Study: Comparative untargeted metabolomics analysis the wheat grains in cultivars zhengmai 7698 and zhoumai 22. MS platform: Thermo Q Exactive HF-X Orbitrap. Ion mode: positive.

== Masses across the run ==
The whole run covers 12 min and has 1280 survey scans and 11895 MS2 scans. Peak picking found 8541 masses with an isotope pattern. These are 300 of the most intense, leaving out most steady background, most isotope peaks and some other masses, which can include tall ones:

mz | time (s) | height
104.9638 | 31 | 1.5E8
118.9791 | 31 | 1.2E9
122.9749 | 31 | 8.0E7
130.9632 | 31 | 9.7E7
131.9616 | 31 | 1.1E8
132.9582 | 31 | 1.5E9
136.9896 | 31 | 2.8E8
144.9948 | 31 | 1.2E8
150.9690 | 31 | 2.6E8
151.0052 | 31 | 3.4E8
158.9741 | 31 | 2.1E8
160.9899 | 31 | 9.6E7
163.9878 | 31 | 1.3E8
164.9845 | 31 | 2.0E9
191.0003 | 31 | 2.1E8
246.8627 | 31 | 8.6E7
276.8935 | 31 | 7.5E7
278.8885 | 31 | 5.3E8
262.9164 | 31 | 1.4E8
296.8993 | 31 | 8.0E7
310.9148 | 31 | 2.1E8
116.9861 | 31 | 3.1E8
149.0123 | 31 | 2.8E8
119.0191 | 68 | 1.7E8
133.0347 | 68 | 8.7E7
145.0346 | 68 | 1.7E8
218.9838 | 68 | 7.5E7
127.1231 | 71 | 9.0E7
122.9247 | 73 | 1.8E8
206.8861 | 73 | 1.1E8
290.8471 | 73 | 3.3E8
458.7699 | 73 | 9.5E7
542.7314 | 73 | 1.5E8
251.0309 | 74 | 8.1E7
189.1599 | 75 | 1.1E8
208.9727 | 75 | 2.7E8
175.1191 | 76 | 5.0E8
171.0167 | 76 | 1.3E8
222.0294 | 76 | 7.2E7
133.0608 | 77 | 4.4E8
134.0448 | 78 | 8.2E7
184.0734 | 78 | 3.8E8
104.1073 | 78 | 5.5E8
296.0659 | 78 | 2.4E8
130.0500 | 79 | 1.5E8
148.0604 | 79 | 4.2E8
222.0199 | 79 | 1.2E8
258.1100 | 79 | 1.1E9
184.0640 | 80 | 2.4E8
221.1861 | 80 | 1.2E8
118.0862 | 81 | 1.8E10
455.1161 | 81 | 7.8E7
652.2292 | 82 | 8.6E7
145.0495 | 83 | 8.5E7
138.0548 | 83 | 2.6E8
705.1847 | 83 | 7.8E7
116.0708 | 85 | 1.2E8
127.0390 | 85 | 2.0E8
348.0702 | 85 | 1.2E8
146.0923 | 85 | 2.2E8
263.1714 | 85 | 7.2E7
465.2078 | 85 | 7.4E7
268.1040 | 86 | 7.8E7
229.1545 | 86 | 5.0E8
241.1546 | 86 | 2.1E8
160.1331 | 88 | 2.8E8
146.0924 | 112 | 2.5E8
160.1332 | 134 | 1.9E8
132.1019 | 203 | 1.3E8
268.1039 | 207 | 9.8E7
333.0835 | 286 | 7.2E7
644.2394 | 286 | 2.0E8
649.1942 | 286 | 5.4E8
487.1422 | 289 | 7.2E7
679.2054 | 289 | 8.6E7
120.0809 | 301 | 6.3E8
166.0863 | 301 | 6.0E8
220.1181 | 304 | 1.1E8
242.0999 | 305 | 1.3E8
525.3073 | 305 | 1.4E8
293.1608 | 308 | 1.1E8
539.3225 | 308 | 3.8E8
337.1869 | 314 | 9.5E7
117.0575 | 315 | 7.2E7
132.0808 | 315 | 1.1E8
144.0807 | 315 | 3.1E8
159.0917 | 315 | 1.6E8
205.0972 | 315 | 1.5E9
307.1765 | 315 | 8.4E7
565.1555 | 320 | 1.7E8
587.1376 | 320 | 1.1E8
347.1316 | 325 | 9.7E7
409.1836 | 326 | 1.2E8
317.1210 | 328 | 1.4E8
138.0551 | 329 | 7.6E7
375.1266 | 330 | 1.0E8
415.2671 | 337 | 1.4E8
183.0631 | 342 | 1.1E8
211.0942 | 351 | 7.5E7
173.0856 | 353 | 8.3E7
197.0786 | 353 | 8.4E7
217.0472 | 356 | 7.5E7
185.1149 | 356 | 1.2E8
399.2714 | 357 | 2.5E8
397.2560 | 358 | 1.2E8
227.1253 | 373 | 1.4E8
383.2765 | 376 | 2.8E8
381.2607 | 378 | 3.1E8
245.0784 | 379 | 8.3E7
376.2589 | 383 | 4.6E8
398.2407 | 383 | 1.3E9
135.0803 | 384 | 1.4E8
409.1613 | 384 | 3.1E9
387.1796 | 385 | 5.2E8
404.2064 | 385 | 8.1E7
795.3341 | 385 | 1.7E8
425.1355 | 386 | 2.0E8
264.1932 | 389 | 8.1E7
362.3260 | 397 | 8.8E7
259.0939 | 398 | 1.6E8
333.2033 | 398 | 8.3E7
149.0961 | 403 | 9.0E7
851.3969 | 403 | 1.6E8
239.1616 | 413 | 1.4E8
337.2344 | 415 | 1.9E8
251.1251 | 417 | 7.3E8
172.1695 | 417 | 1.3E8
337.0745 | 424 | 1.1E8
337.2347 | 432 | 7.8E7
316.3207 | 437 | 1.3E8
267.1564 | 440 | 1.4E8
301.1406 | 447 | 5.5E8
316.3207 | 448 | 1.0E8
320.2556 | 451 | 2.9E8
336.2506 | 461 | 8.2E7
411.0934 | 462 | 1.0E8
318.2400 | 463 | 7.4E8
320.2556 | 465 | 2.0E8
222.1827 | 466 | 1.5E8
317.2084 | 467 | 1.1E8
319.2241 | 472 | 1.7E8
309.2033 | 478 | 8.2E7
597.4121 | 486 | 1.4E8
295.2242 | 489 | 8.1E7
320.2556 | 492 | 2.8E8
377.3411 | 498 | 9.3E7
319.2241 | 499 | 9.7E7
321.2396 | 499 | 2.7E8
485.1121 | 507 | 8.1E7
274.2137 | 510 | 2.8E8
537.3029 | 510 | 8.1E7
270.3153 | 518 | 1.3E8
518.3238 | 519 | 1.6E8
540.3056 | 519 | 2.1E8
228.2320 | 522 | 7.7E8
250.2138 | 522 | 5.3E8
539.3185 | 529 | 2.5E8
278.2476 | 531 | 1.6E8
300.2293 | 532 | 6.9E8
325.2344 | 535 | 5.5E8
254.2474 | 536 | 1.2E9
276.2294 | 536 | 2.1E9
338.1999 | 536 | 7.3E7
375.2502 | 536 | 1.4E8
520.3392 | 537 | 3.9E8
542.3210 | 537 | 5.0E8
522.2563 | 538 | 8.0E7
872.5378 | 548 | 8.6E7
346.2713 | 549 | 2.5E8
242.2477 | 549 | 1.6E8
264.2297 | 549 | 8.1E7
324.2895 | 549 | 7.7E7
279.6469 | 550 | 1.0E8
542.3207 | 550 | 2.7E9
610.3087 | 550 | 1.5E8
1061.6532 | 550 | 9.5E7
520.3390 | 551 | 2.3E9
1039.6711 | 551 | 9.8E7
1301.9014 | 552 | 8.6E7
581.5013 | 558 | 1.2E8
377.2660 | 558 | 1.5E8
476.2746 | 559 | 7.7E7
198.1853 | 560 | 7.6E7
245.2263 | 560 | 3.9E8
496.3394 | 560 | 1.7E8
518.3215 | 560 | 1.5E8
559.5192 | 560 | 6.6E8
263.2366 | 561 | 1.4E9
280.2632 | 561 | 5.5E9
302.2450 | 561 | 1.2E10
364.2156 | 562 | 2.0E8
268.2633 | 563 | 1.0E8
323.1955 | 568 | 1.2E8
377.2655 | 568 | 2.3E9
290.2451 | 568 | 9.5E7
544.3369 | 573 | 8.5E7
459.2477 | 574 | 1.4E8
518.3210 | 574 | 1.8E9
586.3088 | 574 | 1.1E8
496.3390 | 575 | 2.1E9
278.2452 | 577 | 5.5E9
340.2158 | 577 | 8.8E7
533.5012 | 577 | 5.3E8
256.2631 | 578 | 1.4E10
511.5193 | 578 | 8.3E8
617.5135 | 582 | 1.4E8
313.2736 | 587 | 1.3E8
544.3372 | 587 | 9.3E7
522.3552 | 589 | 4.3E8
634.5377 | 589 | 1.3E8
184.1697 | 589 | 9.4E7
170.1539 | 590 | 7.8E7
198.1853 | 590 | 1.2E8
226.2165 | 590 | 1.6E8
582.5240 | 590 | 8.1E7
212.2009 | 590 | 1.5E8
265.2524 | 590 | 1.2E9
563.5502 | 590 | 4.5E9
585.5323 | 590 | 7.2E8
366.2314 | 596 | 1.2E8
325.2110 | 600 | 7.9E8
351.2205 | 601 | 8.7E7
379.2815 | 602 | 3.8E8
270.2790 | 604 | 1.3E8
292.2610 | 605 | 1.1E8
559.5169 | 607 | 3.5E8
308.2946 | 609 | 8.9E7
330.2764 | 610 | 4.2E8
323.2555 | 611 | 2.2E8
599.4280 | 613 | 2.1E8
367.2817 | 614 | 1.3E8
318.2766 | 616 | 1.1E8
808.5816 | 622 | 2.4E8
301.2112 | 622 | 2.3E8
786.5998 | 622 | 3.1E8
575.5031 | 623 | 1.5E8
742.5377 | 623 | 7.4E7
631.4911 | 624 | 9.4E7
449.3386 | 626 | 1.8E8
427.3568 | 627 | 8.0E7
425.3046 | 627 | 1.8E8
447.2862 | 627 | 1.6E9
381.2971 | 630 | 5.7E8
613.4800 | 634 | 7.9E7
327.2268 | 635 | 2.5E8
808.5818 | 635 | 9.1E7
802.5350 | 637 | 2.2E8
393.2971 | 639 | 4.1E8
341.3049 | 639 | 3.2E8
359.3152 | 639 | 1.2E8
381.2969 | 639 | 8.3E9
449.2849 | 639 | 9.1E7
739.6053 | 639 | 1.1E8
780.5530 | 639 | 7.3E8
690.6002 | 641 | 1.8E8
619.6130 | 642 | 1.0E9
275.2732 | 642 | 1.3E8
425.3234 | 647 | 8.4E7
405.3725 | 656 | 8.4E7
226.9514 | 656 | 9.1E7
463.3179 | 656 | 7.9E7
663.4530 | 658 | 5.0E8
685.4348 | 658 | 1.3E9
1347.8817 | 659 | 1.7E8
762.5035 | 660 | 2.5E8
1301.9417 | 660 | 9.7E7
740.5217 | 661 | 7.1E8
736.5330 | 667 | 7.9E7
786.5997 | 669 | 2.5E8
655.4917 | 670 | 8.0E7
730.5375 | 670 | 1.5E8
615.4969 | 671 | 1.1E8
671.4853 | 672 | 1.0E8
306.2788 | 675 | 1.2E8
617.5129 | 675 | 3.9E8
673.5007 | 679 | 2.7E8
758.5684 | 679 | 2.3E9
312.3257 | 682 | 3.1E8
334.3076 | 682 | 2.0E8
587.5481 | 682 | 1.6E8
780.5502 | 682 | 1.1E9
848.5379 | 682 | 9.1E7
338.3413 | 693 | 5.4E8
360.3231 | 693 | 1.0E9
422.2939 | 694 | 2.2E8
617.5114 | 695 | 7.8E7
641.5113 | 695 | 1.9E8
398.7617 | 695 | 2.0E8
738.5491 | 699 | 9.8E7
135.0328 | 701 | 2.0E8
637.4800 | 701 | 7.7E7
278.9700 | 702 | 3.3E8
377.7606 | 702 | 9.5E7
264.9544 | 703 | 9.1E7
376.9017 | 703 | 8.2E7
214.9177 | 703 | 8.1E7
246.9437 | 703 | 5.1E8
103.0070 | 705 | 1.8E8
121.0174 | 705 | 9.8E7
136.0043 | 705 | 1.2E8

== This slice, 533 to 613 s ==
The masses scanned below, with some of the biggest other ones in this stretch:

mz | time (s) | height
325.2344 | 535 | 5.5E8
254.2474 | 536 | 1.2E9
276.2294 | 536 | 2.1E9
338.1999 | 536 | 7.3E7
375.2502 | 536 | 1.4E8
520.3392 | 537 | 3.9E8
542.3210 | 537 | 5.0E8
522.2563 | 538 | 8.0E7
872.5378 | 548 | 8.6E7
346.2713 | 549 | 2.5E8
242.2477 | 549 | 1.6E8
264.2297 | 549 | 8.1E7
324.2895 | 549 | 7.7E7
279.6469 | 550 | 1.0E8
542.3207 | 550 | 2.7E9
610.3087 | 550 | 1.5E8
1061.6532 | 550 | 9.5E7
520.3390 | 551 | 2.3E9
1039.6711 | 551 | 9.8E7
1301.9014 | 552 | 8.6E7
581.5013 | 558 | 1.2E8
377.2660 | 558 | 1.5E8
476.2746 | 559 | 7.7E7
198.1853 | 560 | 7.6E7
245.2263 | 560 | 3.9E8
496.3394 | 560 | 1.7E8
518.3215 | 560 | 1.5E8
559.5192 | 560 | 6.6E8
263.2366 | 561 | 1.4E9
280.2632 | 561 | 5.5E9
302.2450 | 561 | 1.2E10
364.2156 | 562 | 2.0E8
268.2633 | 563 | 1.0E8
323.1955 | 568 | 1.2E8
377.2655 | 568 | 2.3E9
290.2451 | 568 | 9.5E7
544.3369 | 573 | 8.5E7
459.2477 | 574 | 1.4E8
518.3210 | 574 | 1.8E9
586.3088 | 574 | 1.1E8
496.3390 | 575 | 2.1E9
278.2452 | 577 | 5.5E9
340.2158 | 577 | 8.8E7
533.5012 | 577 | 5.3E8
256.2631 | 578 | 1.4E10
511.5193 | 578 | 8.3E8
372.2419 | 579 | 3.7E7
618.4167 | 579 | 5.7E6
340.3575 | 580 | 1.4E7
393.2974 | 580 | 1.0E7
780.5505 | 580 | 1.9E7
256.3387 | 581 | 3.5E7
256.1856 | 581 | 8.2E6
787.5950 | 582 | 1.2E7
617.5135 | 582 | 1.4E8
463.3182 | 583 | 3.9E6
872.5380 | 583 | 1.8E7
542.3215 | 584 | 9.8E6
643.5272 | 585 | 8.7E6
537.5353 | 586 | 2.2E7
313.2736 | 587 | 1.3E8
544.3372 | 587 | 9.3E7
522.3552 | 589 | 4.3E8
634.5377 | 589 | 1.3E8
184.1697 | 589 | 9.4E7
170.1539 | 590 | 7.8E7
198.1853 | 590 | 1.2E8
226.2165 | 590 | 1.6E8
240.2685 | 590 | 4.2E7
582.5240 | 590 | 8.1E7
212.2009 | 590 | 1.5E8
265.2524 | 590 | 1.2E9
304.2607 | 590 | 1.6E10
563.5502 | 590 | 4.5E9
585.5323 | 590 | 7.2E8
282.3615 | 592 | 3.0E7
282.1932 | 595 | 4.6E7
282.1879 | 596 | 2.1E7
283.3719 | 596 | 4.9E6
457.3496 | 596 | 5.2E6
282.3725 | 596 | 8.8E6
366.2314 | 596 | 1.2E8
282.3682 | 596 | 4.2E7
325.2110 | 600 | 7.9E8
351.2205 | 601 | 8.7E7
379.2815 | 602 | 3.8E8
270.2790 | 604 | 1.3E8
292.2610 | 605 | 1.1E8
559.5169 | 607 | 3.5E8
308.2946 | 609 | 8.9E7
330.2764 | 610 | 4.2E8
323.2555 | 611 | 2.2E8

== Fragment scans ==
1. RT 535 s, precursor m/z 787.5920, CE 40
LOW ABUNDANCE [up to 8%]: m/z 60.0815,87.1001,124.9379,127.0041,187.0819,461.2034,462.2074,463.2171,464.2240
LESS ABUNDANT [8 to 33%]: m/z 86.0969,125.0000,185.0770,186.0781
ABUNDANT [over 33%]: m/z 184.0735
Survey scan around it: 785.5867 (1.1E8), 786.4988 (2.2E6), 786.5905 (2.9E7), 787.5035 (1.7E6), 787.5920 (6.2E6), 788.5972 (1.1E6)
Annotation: Low-mass fragments fit 86.0969 C5H12N+, 60.0815 C3H10N+.

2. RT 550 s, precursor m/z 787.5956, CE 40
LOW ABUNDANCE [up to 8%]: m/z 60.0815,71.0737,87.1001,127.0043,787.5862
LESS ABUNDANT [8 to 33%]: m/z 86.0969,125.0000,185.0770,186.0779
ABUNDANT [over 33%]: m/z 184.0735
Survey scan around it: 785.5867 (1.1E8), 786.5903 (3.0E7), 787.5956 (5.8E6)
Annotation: Low-mass fragments fit 86.0969 C5H12N+, 60.0815 C3H10N+.

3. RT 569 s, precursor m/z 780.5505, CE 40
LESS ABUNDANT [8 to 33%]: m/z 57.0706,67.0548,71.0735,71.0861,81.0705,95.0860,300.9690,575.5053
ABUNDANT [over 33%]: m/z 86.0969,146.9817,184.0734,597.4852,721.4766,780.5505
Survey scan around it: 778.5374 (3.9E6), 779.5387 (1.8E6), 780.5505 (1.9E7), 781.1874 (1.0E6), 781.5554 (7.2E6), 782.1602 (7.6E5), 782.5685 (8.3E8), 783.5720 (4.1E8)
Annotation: Ion C42H80NNaO8P+, likely [M+Na]+ of C42H80NO8P; structure open.
Annotated peaks: 57.0706 C4H9+; 67.0548 C5H7+; 71.0861 C5H11+; 81.0705 C6H9+; 86.0969 C5H12N+; 95.0860 C7H11+; 146.9817 C2H5NaO4P+; 575.5053 C37H67O4+; 721.4766 C39H71NaO8P+ loss of C3H9N; 780.5505 C42H80NNaO8P+ precursor

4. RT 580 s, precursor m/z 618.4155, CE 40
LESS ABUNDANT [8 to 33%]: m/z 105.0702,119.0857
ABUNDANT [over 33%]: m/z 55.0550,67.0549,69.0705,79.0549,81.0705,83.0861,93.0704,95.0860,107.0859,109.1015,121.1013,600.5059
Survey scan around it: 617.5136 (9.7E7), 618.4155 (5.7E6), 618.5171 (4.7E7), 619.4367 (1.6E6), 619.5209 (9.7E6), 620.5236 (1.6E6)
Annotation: Candidate ion formulas, none certain: C39H56NO5+, score 0.58. If C39H56NO5+: assigned product ions: 121.1013 C9H13+, 119.0857 C9H11+, 109.1015 C8H13+, 107.0859 C8H11+, 105.0702 C8H9+, 95.0860 C7H11+, 93.0704 C7H9+, 83.0861 C6H11+, 81.0705 C6H9+, 79.0549 C6H7+, 69.0705 C5H9+, 67.0549 C5H7+, 55.0550 C4H7+. The spectrum may be mixed.

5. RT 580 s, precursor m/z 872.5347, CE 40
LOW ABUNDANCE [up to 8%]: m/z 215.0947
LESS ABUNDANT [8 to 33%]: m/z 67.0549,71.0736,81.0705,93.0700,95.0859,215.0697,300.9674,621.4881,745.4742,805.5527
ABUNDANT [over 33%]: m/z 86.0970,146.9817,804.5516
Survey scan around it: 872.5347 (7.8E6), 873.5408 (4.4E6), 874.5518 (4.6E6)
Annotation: Low-mass fragments fit 95.0859 C7H11+, 93.0700 C7H9+, 86.0970 C5H12N+, 81.0705 C6H9+, 67.0549 C5H7+.

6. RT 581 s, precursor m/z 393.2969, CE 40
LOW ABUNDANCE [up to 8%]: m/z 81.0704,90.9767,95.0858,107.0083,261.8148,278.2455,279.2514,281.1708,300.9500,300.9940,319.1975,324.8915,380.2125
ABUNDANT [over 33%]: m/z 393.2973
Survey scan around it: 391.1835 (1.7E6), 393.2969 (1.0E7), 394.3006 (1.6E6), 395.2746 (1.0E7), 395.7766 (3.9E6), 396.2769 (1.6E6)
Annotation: Low-mass fragments fit 95.0858 C7H11+, 81.0704 C6H9+.

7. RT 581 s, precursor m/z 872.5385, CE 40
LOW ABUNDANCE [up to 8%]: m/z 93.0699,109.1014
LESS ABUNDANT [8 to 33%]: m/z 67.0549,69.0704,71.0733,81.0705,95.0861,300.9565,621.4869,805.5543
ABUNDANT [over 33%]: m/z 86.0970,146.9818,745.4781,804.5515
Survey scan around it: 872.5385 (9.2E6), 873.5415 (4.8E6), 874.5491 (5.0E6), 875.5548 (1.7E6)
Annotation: Low-mass fragments fit 109.1014 C8H13+, 95.0861 C7H11+, 93.0699 C7H9+, 86.0970 C5H12N+, 81.0705 C6H9+, 69.0704 C5H9+, 67.0549 C5H7+.

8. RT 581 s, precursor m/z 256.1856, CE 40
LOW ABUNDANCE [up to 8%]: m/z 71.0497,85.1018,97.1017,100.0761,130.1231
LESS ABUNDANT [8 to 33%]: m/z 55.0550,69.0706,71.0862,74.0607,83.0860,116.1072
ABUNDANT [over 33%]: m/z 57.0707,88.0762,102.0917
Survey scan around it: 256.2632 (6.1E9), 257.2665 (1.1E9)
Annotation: Low-mass fragments fit 97.1017 C7H13+, 85.1018 C6H13+, 83.0860 C6H11+, 71.0862 C5H11+, 69.0706 C5H9+, 57.0707 C4H9+, 55.0550 C4H7+. The spectrum may be mixed.

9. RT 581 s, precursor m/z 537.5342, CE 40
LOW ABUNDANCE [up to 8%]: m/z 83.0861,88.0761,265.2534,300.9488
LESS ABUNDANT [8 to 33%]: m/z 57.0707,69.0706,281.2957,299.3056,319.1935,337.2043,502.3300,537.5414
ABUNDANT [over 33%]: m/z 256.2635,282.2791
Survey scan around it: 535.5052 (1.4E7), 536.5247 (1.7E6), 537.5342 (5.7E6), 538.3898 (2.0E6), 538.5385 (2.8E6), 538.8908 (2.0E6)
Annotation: Ion formula probably C34H69N2O2+.
Ranked candidates for C34H68N2O2 [M+H]+: N-[2-(hexadecanoylamino)ethyl]hexadecanamide, CCCCCCCCCCCCCCCC(=O)NCCNC(=O)CCCCCCCCCCCCCCC: 0.20; 18-(hexadecanoylamino)octadecanamide, CCCCCCCCCCCCCCCC(=O)NCCCCCCCCCCCCCCCCCC(N)=O: 0.14; 2-[2-(hexadecanoylamino)ethyl]hexadecanamide, CCCCCCCCCCCCCCCC(=O)NCCC(CCCCCCCCCCCCCC)C(N)=O: 0.05; other: 0.61
Annotated peaks: 57.0707 C4H9+; 69.0706 C5H9+; 83.0861 C6H11+; 88.0761 C4H10NO+; 256.2635 C16H34NO+; 265.2534 C18H33O+; 281.2957 C18H37N2+; 282.2791 C18H36NO+; 299.3056 C18H39N2O+; 537.5414 C34H69N2O2+ precursor

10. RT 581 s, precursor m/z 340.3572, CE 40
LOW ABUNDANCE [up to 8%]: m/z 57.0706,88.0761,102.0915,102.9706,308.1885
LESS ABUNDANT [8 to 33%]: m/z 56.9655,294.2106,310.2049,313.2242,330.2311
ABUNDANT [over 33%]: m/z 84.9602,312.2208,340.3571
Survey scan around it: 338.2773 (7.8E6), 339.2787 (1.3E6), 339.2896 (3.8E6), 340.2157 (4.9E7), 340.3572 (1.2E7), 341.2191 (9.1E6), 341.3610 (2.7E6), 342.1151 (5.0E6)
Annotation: Ion formula probably C22H46NO+. Much of the strong signal is not assigned to this ion. The spectrum may be mixed.

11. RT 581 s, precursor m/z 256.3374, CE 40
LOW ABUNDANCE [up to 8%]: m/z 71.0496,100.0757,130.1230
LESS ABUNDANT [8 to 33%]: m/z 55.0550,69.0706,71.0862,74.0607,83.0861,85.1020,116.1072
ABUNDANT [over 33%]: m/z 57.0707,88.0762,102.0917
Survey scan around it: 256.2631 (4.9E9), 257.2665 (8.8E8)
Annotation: Low-mass fragments fit 55.0550 C4H7+. The spectrum may be mixed.

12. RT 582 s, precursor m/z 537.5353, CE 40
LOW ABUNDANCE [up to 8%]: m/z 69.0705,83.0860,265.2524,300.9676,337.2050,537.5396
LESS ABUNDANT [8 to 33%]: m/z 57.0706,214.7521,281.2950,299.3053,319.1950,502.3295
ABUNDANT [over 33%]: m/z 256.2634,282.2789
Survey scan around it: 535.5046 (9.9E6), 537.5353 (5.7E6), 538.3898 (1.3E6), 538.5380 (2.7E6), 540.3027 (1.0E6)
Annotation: Ion C34H69N2O2+, likely [M+H]+ of C34H68N2O2; structure open.
Ranked candidates for C34H68N2O2 [M+H]+: N-[2-(hexadecanoylamino)ethyl]hexadecanamide, CCCCCCCCCCCCCCCC(=O)NCCNC(=O)CCCCCCCCCCCCCCC: 0.21; 18-(hexadecanoylamino)octadecanamide, CCCCCCCCCCCCCCCC(=O)NCCCCCCCCCCCCCCCCCC(N)=O: 0.13; 2-[2-(hexadecanoylamino)ethyl]hexadecanamide, CCCCCCCCCCCCCCCC(=O)NCCC(CCCCCCCCCCCCCC)C(N)=O: 0.06; N-[4-(tetradecanoylamino)butyl]hexadecanamide, CCCCCCCCCCCCCCCC(=O)NCCCCNC(=O)CCCCCCCCCCCCC: 0.03; other: 0.57
Annotated peaks: 57.0706 C4H9+; 69.0705 C5H9+; 83.0860 C6H11+; 256.2634 C16H34NO+; 265.2524 C18H33O+; 281.2950 C18H37N2+; 282.2789 C18H36NO+; 299.3053 C18H39N2O+; 537.5396 C34H69N2O2+ precursor

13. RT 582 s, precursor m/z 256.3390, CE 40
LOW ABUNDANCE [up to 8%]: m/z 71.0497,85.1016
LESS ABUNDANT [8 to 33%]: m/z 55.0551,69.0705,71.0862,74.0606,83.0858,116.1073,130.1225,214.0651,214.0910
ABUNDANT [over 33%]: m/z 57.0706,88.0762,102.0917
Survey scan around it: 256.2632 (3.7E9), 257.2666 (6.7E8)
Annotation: Low-mass fragments fit 55.0551 C4H7+. The spectrum may be mixed.

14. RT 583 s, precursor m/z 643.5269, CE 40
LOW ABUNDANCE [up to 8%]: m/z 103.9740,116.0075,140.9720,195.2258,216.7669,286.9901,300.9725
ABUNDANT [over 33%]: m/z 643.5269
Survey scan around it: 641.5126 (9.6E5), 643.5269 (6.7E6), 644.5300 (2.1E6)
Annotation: Likely inorganic or metal-containing ion.

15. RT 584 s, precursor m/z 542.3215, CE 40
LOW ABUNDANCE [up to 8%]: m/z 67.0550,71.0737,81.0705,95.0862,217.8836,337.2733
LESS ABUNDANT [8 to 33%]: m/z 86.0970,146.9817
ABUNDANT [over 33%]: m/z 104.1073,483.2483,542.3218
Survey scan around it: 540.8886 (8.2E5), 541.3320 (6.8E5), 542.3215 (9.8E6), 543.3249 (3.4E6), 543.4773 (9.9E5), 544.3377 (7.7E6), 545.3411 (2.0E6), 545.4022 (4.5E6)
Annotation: Ion C26H50NNaO7P+, likely [M+Na]+ of C26H50NO7P; structure open.
Annotated peaks: 67.0550 C5H7+; 81.0705 C6H9+; 86.0970 C5H12N+; 104.1073 C5H14NO+; 146.9817 C2H5NaO4P+; 483.2483 C23H41NaO7P+ loss of C3H9N; 542.3218 C26H50NNaO7P+ precursor

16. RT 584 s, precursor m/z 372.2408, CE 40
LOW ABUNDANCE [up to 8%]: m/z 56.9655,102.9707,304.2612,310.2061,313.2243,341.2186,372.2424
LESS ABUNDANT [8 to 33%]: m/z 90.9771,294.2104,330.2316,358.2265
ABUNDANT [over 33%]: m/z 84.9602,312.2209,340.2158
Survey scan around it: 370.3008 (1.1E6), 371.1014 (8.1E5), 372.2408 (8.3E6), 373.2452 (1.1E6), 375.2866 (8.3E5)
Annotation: Precursor loses CH4O to 340.2158, C2H2O to 330.2316, C2H4O2 to 312.2209.

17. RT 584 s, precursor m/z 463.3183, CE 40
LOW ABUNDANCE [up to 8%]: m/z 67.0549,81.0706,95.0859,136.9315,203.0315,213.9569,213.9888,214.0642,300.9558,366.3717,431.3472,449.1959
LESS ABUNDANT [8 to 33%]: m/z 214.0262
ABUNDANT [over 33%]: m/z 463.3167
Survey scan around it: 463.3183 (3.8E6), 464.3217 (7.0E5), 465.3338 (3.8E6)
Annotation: Low-mass fragments fit 95.0859 C7H11+, 81.0706 C6H9+, 67.0549 C5H7+.

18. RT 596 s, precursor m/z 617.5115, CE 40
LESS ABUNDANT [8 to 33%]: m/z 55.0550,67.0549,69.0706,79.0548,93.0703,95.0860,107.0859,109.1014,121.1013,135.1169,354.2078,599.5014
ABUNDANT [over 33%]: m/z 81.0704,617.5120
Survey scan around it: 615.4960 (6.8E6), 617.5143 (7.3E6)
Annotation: Ion formula probably C39H69O5+.
Annotated peaks: 55.0550 C4H7+; 67.0549 C5H7+; 69.0706 C5H9+; 79.0548 C6H7+; 81.0704 C6H9+; 93.0703 C7H9+; 95.0860 C7H11+; 107.0859 C8H11+; 109.1014 C8H13+; 121.1013 C9H13+; 135.1169 C10H15+; 617.5120 C39H69O5+ precursor

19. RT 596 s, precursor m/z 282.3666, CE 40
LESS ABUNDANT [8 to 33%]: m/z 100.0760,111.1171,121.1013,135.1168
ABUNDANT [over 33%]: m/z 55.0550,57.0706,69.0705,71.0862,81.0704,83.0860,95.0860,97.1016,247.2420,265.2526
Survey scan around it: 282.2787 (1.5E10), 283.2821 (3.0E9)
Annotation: Low-mass fragments fit 81.0704 C6H9+, 71.0862 C5H11+, 69.0705 C5H9+, 57.0706 C4H9+, 55.0550 C4H7+. The spectrum may be mixed.

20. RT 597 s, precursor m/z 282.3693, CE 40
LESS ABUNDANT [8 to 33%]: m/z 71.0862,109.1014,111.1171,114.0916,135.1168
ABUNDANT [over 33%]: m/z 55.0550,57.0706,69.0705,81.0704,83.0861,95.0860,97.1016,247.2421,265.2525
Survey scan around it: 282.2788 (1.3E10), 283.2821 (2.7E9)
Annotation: Low-mass fragments fit 81.0704 C6H9+, 71.0862 C5H11+, 69.0705 C5H9+, 57.0706 C4H9+, 55.0550 C4H7+. The spectrum may be mixed.

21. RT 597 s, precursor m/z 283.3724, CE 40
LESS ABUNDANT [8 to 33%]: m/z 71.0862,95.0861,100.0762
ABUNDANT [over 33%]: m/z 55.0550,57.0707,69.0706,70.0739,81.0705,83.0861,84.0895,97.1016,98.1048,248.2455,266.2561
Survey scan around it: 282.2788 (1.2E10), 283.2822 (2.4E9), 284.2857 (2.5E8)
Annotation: Low-mass fragments fit 83.0861 C6H11+, 81.0705 C6H9+, 71.0862 C5H11+, 69.0706 C5H9+, 57.0707 C4H9+, 55.0550 C4H7+.

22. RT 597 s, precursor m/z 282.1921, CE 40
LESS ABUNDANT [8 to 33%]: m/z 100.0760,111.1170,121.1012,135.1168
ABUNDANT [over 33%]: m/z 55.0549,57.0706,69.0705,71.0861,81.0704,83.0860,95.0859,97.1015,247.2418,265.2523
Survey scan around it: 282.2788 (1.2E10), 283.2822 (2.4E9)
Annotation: Low-mass fragments fit 135.1168 C10H15+, 81.0704 C6H9+, 71.0861 C5H11+, 69.0705 C5H9+, 57.0706 C4H9+, 55.0549 C4H7+. Candidate ion formulas, none certain: C12H28NO6+, score 0.33. The spectrum may be mixed.

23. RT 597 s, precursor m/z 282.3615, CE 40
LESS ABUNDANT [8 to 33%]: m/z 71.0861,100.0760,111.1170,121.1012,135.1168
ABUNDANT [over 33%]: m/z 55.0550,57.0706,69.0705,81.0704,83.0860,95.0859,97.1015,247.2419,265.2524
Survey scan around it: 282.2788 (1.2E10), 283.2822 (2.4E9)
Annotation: Low-mass fragments fit 81.0704 C6H9+, 71.0861 C5H11+, 69.0705 C5H9+, 57.0706 C4H9+, 55.0550 C4H7+. The spectrum may be mixed.

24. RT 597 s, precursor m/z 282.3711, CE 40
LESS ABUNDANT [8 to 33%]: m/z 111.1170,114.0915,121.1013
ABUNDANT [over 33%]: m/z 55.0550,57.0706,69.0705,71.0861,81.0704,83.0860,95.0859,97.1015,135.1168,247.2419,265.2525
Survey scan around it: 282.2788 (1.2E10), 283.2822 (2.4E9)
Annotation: Low-mass fragments fit 81.0704 C6H9+, 71.0861 C5H11+, 69.0705 C5H9+, 57.0706 C4H9+, 55.0550 C4H7+. The spectrum may be mixed.

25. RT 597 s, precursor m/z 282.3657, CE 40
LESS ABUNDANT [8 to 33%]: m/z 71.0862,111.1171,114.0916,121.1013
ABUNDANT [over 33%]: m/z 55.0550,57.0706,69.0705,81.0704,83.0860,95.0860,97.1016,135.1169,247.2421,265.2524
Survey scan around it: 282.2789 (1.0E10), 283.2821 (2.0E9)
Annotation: Low-mass fragments fit 81.0704 C6H9+, 71.0862 C5H11+, 69.0705 C5H9+, 57.0706 C4H9+, 55.0550 C4H7+. The spectrum may be mixed.

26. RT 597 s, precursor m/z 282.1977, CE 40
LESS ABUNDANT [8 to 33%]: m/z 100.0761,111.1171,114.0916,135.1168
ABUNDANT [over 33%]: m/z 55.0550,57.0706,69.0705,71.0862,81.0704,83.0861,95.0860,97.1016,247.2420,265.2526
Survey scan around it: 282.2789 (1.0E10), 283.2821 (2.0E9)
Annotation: Low-mass fragments fit 135.1168 C10H15+, 111.1171 C8H15+, 97.1016 C7H13+, 95.0860 C7H11+, 83.0861 C6H11+, 81.0704 C6H9+, 71.0862 C5H11+, 69.0705 C5H9+, 57.0706 C4H9+, 55.0550 C4H7+. The spectrum may be mixed.

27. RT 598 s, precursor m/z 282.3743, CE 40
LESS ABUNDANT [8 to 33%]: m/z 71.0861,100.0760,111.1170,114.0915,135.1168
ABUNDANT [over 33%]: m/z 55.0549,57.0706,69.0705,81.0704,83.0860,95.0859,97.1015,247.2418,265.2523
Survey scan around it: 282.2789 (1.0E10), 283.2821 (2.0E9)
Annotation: Low-mass fragments fit 81.0704 C6H9+, 71.0861 C5H11+, 69.0705 C5H9+, 57.0706 C4H9+, 55.0549 C4H7+. The spectrum may be mixed.

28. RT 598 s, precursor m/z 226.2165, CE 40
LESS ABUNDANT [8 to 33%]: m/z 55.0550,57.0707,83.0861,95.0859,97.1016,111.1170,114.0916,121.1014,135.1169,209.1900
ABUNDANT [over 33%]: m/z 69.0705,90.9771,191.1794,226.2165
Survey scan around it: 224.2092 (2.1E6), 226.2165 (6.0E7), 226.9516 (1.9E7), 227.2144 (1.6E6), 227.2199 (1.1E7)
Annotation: Tentatively the lipid FA 14:1 amide (C14H27NO, [M+H]+).
Annotated peaks: 55.0550 C4H7+; 57.0707 C4H9+; 69.0705 C5H9+; 83.0861 C6H11+; 95.0859 C7H11+; 97.1016 C7H13+; 111.1170 C8H15+; 114.0916 C6H12NO+; 121.1014 C9H13+; 191.1794 C14H23+ loss of H2O + NH3; 209.1900 C14H25O+ loss of NH3; 226.2165 C14H28NO+ precursor

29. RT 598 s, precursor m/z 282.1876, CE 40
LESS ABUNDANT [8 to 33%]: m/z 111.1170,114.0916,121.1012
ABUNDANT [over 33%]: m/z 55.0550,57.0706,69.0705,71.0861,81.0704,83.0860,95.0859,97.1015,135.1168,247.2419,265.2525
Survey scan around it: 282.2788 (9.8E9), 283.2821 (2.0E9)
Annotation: Likely multiply charged ion. This ion alone may not settle the call. The spectrum may be mixed.

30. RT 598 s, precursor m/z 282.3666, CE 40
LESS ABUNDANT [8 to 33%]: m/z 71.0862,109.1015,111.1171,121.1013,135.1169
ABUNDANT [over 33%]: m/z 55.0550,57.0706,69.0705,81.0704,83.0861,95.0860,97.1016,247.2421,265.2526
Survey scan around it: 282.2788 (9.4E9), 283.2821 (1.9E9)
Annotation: Low-mass fragments fit 81.0704 C6H9+, 71.0862 C5H11+, 69.0705 C5H9+, 57.0706 C4H9+, 55.0550 C4H7+. The spectrum may be mixed.

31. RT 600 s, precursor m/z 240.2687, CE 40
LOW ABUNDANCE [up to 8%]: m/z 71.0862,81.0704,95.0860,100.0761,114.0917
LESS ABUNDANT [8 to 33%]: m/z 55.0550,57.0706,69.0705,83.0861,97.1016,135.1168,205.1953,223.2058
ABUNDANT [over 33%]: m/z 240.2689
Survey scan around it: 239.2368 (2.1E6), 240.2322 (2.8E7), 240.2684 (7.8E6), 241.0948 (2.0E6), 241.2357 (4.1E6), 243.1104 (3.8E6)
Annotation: Ion C16H34N+, likely [M+H]+ of C16H33N; structure open. The spectrum may be mixed.
Annotated peaks: 55.0550 C4H7+; 57.0706 C4H9+; 69.0705 C5H9+; 71.0862 C5H11+; 81.0704 C6H9+; 83.0861 C6H11+; 95.0860 C7H11+; 97.1016 C7H13+; 240.2689 C16H34N+ precursor

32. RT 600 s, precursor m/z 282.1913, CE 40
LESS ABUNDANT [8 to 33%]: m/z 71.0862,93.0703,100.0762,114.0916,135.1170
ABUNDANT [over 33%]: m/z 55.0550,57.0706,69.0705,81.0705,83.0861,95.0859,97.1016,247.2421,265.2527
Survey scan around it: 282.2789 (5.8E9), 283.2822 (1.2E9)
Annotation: Ion formula probably C12H28NO6+. The call may need more than this one scan. The spectrum may be mixed.
Annotated peaks: 55.0550 C4H7+; 57.0706 C4H9+; 69.0705 C5H9+; 71.0862 C5H11+; 81.0705 C6H9+; 83.0861 C6H11+; 93.0703 C7H9+; 95.0859 C7H11+; 97.1016 C7H13+; 135.1170 C10H15+

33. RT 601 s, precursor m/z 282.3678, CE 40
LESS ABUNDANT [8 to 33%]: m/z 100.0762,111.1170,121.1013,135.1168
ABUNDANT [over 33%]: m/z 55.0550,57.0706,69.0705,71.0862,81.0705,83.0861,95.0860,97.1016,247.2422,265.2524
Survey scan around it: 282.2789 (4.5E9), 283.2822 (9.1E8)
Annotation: Low-mass fragments fit 81.0705 C6H9+, 71.0862 C5H11+, 69.0705 C5H9+, 57.0706 C4H9+, 55.0550 C4H7+. The spectrum may be mixed.

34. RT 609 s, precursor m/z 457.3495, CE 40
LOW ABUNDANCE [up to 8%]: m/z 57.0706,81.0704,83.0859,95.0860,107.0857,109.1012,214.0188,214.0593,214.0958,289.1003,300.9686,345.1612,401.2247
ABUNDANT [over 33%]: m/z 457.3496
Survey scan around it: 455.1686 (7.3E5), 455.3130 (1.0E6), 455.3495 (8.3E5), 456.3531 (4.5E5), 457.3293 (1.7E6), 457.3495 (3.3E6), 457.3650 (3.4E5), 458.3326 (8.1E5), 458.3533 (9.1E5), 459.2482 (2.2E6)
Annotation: Low-mass fragments fit 109.1012 C8H13+, 107.0857 C8H11+, 95.0860 C7H11+, 83.0859 C6H11+, 81.0704 C6H9+, 57.0706 C4H9+.

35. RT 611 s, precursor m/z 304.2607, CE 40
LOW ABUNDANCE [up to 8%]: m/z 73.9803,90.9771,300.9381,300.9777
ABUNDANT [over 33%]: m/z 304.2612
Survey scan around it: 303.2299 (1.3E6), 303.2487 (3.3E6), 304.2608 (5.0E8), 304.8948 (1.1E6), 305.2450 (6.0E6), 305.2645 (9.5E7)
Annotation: Ion formula probably C18H35NNaO+. Possibly formed in the source.

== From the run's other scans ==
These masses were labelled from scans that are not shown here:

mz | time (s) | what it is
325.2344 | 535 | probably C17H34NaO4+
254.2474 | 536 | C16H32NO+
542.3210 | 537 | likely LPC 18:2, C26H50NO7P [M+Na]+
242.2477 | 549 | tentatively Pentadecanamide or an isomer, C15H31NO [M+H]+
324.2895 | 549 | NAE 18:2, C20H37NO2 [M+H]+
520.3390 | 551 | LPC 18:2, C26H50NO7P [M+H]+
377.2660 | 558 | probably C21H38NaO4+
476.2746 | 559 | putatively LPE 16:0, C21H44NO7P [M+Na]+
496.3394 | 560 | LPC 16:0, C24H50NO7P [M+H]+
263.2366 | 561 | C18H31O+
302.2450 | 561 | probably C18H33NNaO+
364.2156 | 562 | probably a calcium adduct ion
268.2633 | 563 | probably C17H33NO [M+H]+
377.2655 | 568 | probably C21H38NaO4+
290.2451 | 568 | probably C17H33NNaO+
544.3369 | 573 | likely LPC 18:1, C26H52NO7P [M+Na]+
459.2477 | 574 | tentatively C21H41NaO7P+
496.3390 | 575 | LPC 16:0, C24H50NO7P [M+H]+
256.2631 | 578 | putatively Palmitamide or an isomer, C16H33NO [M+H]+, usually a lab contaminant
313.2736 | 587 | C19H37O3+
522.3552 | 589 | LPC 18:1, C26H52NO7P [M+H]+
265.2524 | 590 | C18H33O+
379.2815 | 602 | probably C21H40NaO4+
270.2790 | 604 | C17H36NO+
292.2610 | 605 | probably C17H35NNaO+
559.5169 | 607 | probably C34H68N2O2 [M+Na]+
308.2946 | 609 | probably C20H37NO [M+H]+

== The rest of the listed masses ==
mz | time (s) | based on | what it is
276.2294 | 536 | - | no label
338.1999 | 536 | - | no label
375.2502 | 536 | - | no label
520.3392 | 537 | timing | probably [M+H]+ of the molecule that gives 542.3210 (likely LPC 18:2)
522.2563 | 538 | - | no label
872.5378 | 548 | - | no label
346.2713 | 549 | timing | probably [M+Na]+ of the molecule that gives 324.2895 (NAE 18:2)
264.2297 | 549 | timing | probably [M+Na]+ of the molecule that gives 242.2477 (tentatively Pentadecanamide or an isomer)
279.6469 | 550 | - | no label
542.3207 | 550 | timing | probably [M+Na]+ of the molecule that gives 520.3390 (LPC 18:2)
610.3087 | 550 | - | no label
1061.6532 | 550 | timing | probably [2M+Na]+ of the molecule that gives 520.3390 (LPC 18:2)
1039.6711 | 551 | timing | probably [2M+H]+ of the molecule that gives 520.3390 (LPC 18:2)
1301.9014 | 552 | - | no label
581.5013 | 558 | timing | probably [2M+Na]+ of the molecule that gives 302.2450 (C18H33NO)
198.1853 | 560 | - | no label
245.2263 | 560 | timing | probably [M+H-H2O]+ of the molecule that gives 263.2366 (C18H30O)
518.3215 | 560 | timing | probably [M+Na]+ of the molecule that gives 496.3394 (LPC 16:0)
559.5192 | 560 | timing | probably [2M+H]+ of the molecule that gives 302.2450 (C18H33NO)
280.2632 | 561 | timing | probably [M+H]+ of the molecule that gives 302.2450 (C18H33NO)
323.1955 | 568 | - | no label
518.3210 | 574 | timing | probably [M+Na]+ of the molecule that gives 496.3390 (LPC 16:0)
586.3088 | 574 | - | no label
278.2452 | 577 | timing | probably [M+Na]+ of the molecule that gives 256.2631 (putatively Palmitamide or an isomer), usually a lab contaminant
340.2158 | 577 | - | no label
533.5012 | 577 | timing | probably [2M+Na]+ of the molecule that gives 256.2631 (putatively Palmitamide or an isomer), usually a lab contaminant
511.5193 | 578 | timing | probably [2M+H]+ of the molecule that gives 256.2631 (putatively Palmitamide or an isomer), usually a lab contaminant
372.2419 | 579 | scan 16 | no label
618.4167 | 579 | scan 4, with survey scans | probably an isotope peak of 617.9153
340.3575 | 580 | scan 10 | tentatively C22H46NO+ (the spectrum may be mixed)
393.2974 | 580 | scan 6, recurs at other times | no label (perhaps background, or a peak's tail)
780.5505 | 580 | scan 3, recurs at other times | probably C42H80NO8P [M+Na]+ (perhaps background, or a peak's tail)
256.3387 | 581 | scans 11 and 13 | no label
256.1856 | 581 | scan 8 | no label
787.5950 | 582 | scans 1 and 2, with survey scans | probably an isotope peak of 784.5824
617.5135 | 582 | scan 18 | tentatively C39H69O5+
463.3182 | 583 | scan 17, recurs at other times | no label (perhaps background, or a peak's tail)
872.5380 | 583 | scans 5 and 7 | no label
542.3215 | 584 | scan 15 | probably C26H50NO7P [M+Na]+
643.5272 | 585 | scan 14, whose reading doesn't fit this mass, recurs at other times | no label (perhaps background, or a peak's tail)
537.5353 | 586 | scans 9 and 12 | probably C34H68N2O2 [M+H]+
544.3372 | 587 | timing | probably [M+Na]+ of the molecule that gives 522.3552 (LPC 18:1)
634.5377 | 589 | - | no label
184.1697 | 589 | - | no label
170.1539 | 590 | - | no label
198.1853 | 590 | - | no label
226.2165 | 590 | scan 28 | tentatively FA 14:1 amide, C14H27NO [M+H]+
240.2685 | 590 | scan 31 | probably C16H33N [M+H]+ (the spectrum may be mixed)
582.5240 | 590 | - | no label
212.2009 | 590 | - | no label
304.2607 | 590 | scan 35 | tentatively C18H35NNaO+, which with 563.5502 and 585.5323 fits [M+Na]+ of C18H35NO
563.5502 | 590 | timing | probably [2M+H]+ of the molecule that gives 304.2607 (tentatively C18H35NO)
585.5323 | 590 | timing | probably [2M+Na]+ of the molecule that gives 304.2607 (tentatively C18H35NO)
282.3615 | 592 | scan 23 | no label
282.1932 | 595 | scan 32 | tentatively C12H28NO6+ (the spectrum may be mixed)
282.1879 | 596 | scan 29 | probably a multiply charged ion
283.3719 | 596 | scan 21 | no label
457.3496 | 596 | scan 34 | no label
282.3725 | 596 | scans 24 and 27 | no label
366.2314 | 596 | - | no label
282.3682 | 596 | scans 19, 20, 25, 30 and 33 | no label
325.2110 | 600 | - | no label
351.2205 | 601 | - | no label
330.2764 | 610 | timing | probably [M+Na]+ of the molecule that gives 308.2946 (C20H37NO)
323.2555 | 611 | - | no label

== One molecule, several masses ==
- At 537 s, 2 masses probably come from one molecule, likely LPC 18:2 (C26H50NO7P): 542.3210 [M+Na]+ and 520.3392 [M+H]+.
- At 549 s, 2 masses probably come from one molecule, NAE 18:2 (C20H37NO2): 324.2895 [M+H]+ and 346.2713 [M+Na]+.
- At 549 s, 2 masses probably come from one molecule, tentatively Pentadecanamide or an isomer (C15H31NO): 242.2477 [M+H]+ and 264.2297 [M+Na]+.
- At 551 s, 4 masses probably come from one molecule, LPC 18:2 (C26H50NO7P): 520.3390 [M+H]+, 542.3207 [M+Na]+, 1039.6711 [2M+H]+ and 1061.6532 [2M+Na]+.
- At 560 s, 2 masses probably come from one molecule, LPC 16:0 (C24H50NO7P): 496.3394 [M+H]+ and 518.3215 [M+Na]+.
- At 561 s, 4 masses probably come from one molecule, C18H33NO: 302.2450 [M+Na]+, 280.2632 [M+H]+, 559.5192 [2M+H]+ and 581.5013 [2M+Na]+.
- At 561 s, 2 masses probably come from one molecule, C18H30O: 263.2366 [M+H]+ and 245.2263 [M+H-H2O]+.
- At 575 s, 2 masses probably come from one molecule, LPC 16:0 (C24H50NO7P): 496.3390 [M+H]+ and 518.3210 [M+Na]+.
- At 578 s, 4 masses probably come from one molecule, putatively Palmitamide or an isomer (C16H33NO), usually a lab contaminant: 256.2631 [M+H]+, 278.2452 [M+Na]+, 511.5193 [2M+H]+ and 533.5012 [2M+Na]+.
- At 589 s, 2 masses probably come from one molecule, LPC 18:1 (C26H52NO7P): 522.3552 [M+H]+ and 544.3372 [M+Na]+.
- At 590 s, 3 masses probably come from one molecule, C18H35NO: 304.2607 [M+Na]+, 563.5502 [2M+H]+ and 585.5323 [2M+Na]+.
- At 609 s, 2 masses probably come from one molecule, C20H37NO: 308.2946 [M+H]+ and 330.2764 [M+Na]+.